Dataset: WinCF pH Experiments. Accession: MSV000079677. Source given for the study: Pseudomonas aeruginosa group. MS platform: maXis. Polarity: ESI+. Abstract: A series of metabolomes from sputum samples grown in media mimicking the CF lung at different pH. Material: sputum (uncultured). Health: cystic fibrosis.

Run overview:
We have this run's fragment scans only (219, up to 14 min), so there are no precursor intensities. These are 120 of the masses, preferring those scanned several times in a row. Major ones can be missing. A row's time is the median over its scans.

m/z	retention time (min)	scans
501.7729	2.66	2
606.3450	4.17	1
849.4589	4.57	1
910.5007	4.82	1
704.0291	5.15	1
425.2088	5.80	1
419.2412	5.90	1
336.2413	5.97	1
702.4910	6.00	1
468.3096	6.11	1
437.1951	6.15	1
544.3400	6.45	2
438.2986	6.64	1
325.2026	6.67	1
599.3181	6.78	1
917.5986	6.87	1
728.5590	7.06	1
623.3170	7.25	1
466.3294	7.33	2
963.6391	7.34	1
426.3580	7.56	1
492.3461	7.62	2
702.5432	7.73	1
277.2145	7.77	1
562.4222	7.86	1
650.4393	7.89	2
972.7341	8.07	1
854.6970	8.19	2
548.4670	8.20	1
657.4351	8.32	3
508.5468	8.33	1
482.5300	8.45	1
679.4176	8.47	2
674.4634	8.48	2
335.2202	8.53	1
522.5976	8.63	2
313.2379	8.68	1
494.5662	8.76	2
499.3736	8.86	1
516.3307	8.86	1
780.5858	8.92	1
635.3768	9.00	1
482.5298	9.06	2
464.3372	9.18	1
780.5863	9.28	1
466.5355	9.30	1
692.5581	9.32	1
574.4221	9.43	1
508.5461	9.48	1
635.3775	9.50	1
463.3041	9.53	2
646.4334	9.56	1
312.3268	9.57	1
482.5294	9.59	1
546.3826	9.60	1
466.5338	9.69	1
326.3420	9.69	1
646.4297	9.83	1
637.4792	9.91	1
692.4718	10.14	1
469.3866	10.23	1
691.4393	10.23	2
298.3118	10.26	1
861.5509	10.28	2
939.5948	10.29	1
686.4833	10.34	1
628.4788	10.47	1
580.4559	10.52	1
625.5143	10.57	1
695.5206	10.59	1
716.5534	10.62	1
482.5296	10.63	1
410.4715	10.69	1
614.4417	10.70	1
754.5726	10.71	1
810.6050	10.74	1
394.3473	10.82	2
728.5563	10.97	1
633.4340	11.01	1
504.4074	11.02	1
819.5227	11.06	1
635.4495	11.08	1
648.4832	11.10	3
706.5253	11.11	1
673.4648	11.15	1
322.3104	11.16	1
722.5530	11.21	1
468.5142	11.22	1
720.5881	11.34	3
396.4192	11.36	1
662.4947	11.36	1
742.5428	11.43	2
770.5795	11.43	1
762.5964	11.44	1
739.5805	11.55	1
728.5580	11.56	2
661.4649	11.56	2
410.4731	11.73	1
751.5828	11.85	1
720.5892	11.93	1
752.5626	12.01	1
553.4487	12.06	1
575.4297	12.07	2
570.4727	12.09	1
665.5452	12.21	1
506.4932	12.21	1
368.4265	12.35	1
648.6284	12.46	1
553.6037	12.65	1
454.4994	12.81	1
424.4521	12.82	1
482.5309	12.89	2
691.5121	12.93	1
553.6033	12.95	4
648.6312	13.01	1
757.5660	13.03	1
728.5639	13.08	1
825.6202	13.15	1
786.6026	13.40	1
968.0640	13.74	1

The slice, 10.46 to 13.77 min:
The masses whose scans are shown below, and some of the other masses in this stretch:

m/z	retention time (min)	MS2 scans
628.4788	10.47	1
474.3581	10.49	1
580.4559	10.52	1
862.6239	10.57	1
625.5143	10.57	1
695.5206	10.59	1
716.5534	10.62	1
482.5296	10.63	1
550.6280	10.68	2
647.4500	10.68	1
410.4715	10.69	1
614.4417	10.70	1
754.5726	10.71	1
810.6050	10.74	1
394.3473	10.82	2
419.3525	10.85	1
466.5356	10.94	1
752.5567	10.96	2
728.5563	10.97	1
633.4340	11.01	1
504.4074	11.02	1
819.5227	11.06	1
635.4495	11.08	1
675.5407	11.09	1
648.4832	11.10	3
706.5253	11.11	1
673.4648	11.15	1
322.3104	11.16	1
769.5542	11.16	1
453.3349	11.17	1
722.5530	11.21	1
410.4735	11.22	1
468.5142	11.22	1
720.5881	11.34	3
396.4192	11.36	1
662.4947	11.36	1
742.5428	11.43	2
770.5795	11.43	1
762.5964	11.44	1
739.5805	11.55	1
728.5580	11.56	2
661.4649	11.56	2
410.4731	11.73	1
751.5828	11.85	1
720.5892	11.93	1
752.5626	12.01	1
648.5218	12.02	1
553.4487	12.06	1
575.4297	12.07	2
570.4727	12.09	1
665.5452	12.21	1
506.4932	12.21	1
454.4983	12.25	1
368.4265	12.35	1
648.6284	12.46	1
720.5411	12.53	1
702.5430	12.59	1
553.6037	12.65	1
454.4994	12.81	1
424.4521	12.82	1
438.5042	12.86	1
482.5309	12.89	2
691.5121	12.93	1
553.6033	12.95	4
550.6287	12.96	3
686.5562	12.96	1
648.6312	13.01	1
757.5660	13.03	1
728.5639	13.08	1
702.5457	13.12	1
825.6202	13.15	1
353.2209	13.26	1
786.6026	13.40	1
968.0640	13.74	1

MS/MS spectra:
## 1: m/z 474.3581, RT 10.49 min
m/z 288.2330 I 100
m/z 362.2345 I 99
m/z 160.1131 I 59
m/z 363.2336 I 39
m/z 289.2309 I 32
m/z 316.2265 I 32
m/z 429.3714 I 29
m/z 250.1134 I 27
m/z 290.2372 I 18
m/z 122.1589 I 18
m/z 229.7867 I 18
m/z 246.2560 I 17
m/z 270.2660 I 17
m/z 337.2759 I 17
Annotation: Ion formula probably C29H48NO4+.

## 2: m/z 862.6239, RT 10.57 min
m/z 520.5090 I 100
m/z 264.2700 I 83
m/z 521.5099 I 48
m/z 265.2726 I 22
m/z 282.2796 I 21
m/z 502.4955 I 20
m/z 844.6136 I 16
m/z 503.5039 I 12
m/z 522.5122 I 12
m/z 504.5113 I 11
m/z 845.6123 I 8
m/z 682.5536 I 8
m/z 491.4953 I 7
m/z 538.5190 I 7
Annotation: C46H87NO13, [M+H]+: Hex2Cer 18:1;O2/16:0 or an isomer (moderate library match). Belongs to dihexosylceramide.
Annotated peaks:
844.6136 = C46H86NO12+
538.5190 = C34H68NO3+
520.5090 = C34H66NO2+
504.5113 = C34H66NO+
502.4955 = C34H64NO+
282.2796 = C18H36NO+
264.2700 = C18H34N+

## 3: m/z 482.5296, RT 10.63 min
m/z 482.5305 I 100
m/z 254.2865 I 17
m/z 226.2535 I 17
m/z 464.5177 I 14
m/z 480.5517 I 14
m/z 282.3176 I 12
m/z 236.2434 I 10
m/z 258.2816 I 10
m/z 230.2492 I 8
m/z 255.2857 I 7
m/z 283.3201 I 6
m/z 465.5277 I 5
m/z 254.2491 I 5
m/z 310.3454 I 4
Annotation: The ion is C32H68NO+. A better scan would help confirm this.

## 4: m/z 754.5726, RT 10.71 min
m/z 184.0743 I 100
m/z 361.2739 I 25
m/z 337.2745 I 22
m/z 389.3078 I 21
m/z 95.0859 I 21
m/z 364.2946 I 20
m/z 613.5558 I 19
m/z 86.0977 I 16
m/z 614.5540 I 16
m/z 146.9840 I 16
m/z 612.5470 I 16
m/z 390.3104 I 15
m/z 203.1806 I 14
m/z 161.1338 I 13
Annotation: Ion formula probably C43H81NO7P+. Likely class: Glycerophospholipids.
Annotated peaks:
613.5558 = C41H73O3+
612.5470 = C37H75NO3P+
390.3104 = C21H45NO3P+
389.3078 = C28H39N+•
364.2946 = C19H43NO3P+
361.2739 = C23H37O3+
337.2745 = C21H37O3+
146.9840 = C4H4O4P+
95.0859 = C7H11+

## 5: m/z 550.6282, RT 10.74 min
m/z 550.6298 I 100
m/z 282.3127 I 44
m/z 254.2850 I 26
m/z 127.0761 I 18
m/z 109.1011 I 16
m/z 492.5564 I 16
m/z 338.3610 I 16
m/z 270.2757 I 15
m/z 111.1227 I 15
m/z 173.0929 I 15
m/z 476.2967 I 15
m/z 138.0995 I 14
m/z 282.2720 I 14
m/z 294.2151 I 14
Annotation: Ion formula probably C38H80N+. Some main peaks are unassigned, so the spectrum may be mixed.

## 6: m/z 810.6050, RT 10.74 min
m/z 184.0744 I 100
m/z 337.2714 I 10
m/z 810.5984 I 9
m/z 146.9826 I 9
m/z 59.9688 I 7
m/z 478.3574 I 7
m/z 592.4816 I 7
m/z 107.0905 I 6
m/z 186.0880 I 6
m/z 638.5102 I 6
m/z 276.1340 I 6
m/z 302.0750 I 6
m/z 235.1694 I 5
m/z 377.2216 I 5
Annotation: Probably PC 38:4, C46H84NO8P, as [M+H]+. A better scan would help confirm this.
Annotated peaks:
810.5984 = precursor
638.5102 = C34H73NO7P+
377.2216 = C22H34O3P+
337.2714 = C21H37O3+
276.1340 = C12H23NO4P+
235.1694 = C15H23O2+
186.0880 = C5H17NO4P+

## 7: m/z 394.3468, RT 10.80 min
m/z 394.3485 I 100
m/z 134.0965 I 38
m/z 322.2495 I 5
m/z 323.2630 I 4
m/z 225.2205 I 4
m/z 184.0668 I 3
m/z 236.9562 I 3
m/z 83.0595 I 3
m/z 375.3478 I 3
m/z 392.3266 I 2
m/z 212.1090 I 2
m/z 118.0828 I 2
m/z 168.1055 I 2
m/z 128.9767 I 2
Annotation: C28H44N+; most likely C28H43N as [M+H]+. No structure assigned. Likely class: Benzene and substituted derivatives.
Annotated peaks:
394.3485 = precursor
134.0965 = C9H12N+

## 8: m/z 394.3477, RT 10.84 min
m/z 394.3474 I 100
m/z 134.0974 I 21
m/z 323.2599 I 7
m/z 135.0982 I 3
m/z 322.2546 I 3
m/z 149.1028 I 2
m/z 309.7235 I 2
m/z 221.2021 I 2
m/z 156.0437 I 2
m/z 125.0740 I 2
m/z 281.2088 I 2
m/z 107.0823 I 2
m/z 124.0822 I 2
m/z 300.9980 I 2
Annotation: Ion formula probably C28H44N+.

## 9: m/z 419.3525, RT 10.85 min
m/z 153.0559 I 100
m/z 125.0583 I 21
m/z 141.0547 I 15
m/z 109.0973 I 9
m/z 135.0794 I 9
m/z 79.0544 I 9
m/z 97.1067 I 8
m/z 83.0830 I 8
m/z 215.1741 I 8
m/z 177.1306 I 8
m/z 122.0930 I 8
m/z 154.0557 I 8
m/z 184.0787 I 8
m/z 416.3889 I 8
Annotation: The ion is C27H47O3+.

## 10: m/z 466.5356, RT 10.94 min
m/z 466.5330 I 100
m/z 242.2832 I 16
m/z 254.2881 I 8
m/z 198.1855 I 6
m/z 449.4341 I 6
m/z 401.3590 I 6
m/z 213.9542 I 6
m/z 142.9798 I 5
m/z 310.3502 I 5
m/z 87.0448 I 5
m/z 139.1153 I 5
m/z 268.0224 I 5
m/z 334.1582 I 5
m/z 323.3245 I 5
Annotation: Ion formula probably C32H68N+.

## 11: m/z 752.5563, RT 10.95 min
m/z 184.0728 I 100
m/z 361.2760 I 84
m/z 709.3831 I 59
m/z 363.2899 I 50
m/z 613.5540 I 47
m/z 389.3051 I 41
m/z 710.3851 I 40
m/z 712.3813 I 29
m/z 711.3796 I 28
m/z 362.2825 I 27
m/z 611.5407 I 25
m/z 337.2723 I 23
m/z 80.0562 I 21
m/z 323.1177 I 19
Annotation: Ion formula probably C43H79NO7P+. Likely class: Glycerophospholipids.
Annotated peaks:
613.5540 = C41H73O3+
611.5407 = C41H71O3+
389.3051 = C25H41O3+
363.2899 = C23H39O3+
337.2723 = C21H37O3+

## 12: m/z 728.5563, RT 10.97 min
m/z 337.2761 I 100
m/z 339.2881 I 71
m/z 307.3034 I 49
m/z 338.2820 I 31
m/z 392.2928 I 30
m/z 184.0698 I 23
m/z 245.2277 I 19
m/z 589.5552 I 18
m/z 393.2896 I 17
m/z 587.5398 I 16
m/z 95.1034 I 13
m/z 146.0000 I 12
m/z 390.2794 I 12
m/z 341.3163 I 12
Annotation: The ion is C41H79NO7P+. Likely class: Glycerophospholipids.
Annotated peaks:
589.5552 = C39H73O3+
587.5398 = C39H71O3+
390.2794 = C27H36NO+
339.2881 = C21H39O3+
337.2761 = C24H35N+•
245.2277 = C18H29+
146.0000 = C4H5NO3P+

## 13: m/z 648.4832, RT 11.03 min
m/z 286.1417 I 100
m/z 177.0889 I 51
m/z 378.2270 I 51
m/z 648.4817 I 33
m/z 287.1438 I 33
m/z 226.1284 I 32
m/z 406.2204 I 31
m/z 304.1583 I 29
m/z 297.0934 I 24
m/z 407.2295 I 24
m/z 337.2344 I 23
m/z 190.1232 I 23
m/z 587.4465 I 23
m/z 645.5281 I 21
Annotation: No formula scored well. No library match.

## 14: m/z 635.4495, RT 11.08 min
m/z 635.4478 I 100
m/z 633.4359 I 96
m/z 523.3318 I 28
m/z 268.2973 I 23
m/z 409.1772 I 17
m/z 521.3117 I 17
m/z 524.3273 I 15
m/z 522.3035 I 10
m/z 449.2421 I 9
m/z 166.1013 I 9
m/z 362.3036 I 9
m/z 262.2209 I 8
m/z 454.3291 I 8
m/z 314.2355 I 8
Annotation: Ion formula probably C35H64NaO8+. This ion alone may not settle the call.

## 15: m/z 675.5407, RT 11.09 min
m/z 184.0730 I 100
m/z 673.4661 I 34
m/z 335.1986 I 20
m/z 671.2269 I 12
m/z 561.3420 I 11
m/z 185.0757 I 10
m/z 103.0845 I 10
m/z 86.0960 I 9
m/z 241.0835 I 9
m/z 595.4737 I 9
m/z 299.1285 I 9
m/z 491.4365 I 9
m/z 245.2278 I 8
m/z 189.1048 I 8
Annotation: Fragments are those of a sphingomyelin. Mass fits SM 32:1;O2, C37H75N2O6P, as [M+H]+. Sum composition; the individual chains are not resolved.
Annotated peaks:
241.0835 = C8H18O6P+
86.0960 = C5H12N+

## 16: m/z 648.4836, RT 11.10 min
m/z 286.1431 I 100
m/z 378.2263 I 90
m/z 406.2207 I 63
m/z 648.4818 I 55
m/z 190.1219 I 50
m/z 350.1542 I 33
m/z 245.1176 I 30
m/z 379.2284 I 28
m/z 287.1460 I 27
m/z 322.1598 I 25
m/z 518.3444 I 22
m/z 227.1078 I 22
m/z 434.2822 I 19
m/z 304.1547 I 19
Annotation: No formula scored well. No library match.

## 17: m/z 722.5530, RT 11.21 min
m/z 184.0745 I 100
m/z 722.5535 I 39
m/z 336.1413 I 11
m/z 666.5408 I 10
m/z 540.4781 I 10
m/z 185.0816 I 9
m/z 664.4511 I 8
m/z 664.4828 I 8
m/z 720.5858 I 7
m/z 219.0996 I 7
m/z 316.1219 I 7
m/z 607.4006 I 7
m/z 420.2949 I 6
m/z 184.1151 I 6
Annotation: Formula candidates: C37H76N3O10+ 0.08. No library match.

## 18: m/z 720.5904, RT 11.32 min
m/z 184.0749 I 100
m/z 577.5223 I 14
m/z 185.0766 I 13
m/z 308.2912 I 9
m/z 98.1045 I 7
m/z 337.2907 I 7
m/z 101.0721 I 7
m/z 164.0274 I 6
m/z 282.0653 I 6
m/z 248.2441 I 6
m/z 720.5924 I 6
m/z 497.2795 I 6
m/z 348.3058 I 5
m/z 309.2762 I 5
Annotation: Probably PC O-32:0, C40H82NO7P, as [M+H]+.
Annotated peaks:
720.5924 = precursor
337.2907 = C25H37+

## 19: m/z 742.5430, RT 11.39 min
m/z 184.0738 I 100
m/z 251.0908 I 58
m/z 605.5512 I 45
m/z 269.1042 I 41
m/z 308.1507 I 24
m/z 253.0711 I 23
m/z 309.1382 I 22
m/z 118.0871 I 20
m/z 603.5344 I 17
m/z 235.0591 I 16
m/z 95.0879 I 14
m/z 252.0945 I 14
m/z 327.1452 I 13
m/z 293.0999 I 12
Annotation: Ion formula probably C41H77NO8P+.
Annotated peaks:
605.5512 = C39H73O4+
603.5344 = C39H71O4+
308.1507 = C16H22NO5+
269.1042 = C16H15NO3+•
251.0908 = C13H15O5+
235.0591 = C12H11O5+
118.0871 = C5H12NO2+

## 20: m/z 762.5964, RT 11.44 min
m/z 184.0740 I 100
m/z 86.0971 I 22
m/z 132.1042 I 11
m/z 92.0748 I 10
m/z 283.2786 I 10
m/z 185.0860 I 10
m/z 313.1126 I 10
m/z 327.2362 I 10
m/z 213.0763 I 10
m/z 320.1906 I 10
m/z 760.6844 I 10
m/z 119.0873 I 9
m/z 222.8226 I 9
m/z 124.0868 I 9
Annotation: PC 34:0, C42H84NO8P, [M+H]+; phosphatidylcholine by its class-specific fragments.
Annotated peaks:
213.0763 = C10H13O5+
86.0971 = C5H12N+

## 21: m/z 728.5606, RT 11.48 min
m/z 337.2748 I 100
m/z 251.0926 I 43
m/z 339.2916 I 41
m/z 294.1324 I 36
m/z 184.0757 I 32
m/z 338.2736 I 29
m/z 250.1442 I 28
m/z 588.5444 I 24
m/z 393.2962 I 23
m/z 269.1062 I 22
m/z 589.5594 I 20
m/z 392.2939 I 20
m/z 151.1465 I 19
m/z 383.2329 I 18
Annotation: Ion formula probably C41H79NO7P+. Likely class: Glycerophospholipids.
Annotated peaks:
588.5444 = C35H75NO3P+
383.2329 = C21H36O4P+
339.2916 = C24H37N+•
337.2748 = C21H37O3+
250.1442 = C14H20NO3+

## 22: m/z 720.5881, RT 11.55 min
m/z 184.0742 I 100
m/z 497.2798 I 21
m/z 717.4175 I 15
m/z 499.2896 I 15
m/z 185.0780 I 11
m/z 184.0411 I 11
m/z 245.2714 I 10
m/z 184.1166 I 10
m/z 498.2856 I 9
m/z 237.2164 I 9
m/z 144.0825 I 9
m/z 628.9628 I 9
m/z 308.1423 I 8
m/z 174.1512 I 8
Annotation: Lipid: PC O-32:0 (C40H82NO7P, [M+H]+).

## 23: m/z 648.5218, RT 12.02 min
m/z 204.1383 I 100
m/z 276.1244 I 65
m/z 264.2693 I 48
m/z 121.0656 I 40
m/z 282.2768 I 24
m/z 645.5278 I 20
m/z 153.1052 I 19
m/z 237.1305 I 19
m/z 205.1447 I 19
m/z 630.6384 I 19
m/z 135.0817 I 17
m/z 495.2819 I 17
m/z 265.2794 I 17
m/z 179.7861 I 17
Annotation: By mass alone: 121.0656 C8H9O+. No formula scored well. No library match.

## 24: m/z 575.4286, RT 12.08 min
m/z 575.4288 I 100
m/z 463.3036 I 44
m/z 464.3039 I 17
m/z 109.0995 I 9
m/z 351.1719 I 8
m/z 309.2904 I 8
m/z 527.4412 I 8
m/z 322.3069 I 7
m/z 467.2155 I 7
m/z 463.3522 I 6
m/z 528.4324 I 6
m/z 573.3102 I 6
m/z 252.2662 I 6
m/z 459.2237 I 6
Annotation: Ion formula probably C33H60NaO6+.

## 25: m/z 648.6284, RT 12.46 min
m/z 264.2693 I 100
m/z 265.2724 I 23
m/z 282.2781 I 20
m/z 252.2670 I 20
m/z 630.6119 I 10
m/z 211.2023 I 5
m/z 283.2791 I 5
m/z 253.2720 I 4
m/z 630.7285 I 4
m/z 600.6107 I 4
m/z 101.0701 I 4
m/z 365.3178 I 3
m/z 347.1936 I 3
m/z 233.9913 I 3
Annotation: Lipid: Cer 18:1;O2/24:1 (C42H81NO3, [M+H]+).
Annotated peaks:
282.2781 = C18H36NO+
264.2693 = C18H34N+
252.2670 = C17H34N+

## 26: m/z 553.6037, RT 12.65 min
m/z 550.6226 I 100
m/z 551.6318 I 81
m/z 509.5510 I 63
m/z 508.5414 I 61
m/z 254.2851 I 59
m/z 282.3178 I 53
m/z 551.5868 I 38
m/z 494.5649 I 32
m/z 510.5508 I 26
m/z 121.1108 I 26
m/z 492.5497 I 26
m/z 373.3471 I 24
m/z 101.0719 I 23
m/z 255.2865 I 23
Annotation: By mass alone: 101.0719 C4H9N2O+. No formula scored well. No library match.

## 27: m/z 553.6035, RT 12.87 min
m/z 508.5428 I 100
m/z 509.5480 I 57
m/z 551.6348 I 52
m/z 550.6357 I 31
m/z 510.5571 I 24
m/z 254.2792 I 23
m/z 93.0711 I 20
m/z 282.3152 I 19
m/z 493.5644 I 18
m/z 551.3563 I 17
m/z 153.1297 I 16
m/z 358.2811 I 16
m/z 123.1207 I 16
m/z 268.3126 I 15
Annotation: Mass differences fit C2H7N to 508.5428. No formula scored well. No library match.

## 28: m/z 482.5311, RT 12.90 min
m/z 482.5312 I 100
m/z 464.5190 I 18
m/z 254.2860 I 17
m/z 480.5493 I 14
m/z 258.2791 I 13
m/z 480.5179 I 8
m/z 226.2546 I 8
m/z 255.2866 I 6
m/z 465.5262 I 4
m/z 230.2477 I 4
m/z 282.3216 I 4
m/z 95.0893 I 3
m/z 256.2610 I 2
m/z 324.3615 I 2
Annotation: The ion is C32H68NO+. A better scan would help confirm this.

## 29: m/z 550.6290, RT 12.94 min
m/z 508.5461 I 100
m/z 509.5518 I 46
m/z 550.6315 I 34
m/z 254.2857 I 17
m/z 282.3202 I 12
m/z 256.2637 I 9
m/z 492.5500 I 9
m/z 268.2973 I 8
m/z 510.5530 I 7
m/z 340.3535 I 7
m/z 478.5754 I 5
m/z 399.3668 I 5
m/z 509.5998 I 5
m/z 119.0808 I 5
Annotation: Ion formula probably C38H80N+. Some main peaks are unassigned, so the spectrum may be mixed.

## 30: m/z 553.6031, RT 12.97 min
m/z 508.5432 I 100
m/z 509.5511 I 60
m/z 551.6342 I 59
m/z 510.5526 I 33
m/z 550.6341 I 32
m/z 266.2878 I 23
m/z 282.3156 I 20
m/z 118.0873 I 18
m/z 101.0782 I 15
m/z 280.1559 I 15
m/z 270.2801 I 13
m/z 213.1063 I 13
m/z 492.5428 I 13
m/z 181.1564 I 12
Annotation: Mass differences fit C2H7N to 508.5432. No formula scored well. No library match.

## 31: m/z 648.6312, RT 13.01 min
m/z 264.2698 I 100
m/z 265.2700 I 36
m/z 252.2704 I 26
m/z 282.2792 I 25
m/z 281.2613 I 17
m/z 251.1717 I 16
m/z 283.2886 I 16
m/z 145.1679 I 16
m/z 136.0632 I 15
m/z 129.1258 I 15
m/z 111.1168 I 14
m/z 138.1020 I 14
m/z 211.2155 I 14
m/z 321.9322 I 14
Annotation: Cer 18:1;O2/24:1, C42H81NO3, [M+H]+; ceramide by its class-specific fragments.
Annotated peaks:
282.2792 = C18H36NO+
264.2698 = C18H34N+
111.1168 = C8H15+

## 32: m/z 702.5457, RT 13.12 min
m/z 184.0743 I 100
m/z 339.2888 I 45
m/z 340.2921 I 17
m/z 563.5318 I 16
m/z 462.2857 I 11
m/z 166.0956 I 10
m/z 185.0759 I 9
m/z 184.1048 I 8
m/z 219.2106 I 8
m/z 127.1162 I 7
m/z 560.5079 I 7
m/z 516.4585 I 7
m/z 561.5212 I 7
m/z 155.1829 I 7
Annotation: Ion formula probably C39H77NO7P+. Likely class: Glycerophospholipids.
Annotated peaks:
561.5212 = C37H69O3+
339.2888 = C21H39O3+
219.2106 = C16H27+

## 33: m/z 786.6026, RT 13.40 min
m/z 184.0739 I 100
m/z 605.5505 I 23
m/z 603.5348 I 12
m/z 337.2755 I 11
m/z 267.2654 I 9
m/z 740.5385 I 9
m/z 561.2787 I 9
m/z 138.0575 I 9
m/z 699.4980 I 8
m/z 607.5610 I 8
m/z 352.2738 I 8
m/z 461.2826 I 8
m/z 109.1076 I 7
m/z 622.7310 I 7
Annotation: Lipid: PC 36:2 (C44H84NO8P, [M+H]+).
Annotated peaks:
699.4980 = C39H72O8P+
605.5505 = C39H73O4+
603.5348 = C39H71O4+

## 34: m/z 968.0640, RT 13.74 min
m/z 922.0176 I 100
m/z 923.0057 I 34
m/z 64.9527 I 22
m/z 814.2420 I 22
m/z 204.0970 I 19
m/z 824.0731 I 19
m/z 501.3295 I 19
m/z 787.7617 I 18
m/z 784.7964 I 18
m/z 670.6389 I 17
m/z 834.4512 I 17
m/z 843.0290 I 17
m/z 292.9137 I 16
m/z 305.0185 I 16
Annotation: Mass differences fit C2H7N to 923.0057, C2H6O to 922.0176. No formula scored well. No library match.

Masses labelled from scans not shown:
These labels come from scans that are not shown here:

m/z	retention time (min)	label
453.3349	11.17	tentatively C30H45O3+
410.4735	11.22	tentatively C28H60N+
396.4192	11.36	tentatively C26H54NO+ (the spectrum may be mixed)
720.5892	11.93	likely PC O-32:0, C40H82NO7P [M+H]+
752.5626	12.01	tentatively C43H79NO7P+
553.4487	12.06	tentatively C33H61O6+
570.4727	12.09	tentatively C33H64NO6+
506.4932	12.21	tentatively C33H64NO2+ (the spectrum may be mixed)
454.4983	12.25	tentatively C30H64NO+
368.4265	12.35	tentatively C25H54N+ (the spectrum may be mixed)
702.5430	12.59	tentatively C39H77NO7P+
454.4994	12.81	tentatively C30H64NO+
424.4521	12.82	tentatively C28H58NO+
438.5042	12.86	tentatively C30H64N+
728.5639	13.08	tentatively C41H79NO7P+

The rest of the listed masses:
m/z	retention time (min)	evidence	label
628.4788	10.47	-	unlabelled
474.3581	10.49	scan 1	tentatively C29H48NO4+
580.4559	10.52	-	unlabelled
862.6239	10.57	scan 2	tentatively Hex2Cer 18:1;O2/16:0 or an isomer, C46H87NO13 [M+H]+
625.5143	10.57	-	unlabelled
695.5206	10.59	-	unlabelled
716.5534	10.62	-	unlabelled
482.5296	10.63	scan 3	probably C32H68NO+
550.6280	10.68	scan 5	tentatively C38H80N+ (the spectrum may be mixed)
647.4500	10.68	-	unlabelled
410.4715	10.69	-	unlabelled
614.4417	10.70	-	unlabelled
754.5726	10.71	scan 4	tentatively C43H81NO7P+
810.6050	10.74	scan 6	likely PC 38:4, C46H84NO8P [M+H]+
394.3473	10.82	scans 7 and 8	probably C28H43N [M+H]+
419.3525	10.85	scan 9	probably C27H47O3+
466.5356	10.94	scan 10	tentatively C32H68N+
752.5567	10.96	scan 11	tentatively C43H79NO7P+
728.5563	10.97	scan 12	C41H79NO7P+
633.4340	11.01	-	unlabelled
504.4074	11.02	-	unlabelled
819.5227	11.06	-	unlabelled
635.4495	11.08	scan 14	tentatively C35H64NaO8+
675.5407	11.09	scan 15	SM 32:1;O2, C37H75N2O6P [M+H]+
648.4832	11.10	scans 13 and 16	unlabelled
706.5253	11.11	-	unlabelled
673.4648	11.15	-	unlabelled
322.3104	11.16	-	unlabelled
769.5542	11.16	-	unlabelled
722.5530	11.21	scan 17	unlabelled
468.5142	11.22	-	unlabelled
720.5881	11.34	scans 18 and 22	likely PC O-32:0, C40H82NO7P [M+H]+
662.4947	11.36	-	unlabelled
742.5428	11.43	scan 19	tentatively C41H77NO8P+
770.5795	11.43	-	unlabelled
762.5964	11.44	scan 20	PC 34:0, C42H84NO8P [M+H]+
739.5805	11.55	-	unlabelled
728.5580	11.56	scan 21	tentatively C41H79NO7P+
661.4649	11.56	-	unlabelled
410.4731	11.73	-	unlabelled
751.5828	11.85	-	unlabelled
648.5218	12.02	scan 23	unlabelled
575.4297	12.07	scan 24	tentatively C33H60NaO6+
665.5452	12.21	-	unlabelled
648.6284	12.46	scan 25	Cer 18:1;O2/24:1, C42H81NO3 [M+H]+
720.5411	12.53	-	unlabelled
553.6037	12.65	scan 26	unlabelled
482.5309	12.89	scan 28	probably C32H68NO+
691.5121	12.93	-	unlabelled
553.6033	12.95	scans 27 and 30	unlabelled
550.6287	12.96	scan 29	tentatively C38H80N+ (the spectrum may be mixed)
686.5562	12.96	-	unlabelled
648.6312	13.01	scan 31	Cer 18:1;O2/24:1, C42H81NO3 [M+H]+
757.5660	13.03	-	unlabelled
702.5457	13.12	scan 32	tentatively C39H77NO7P+
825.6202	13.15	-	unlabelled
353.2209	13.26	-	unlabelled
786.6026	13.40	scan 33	PC 36:2, C44H84NO8P [M+H]+
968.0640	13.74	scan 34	unlabelled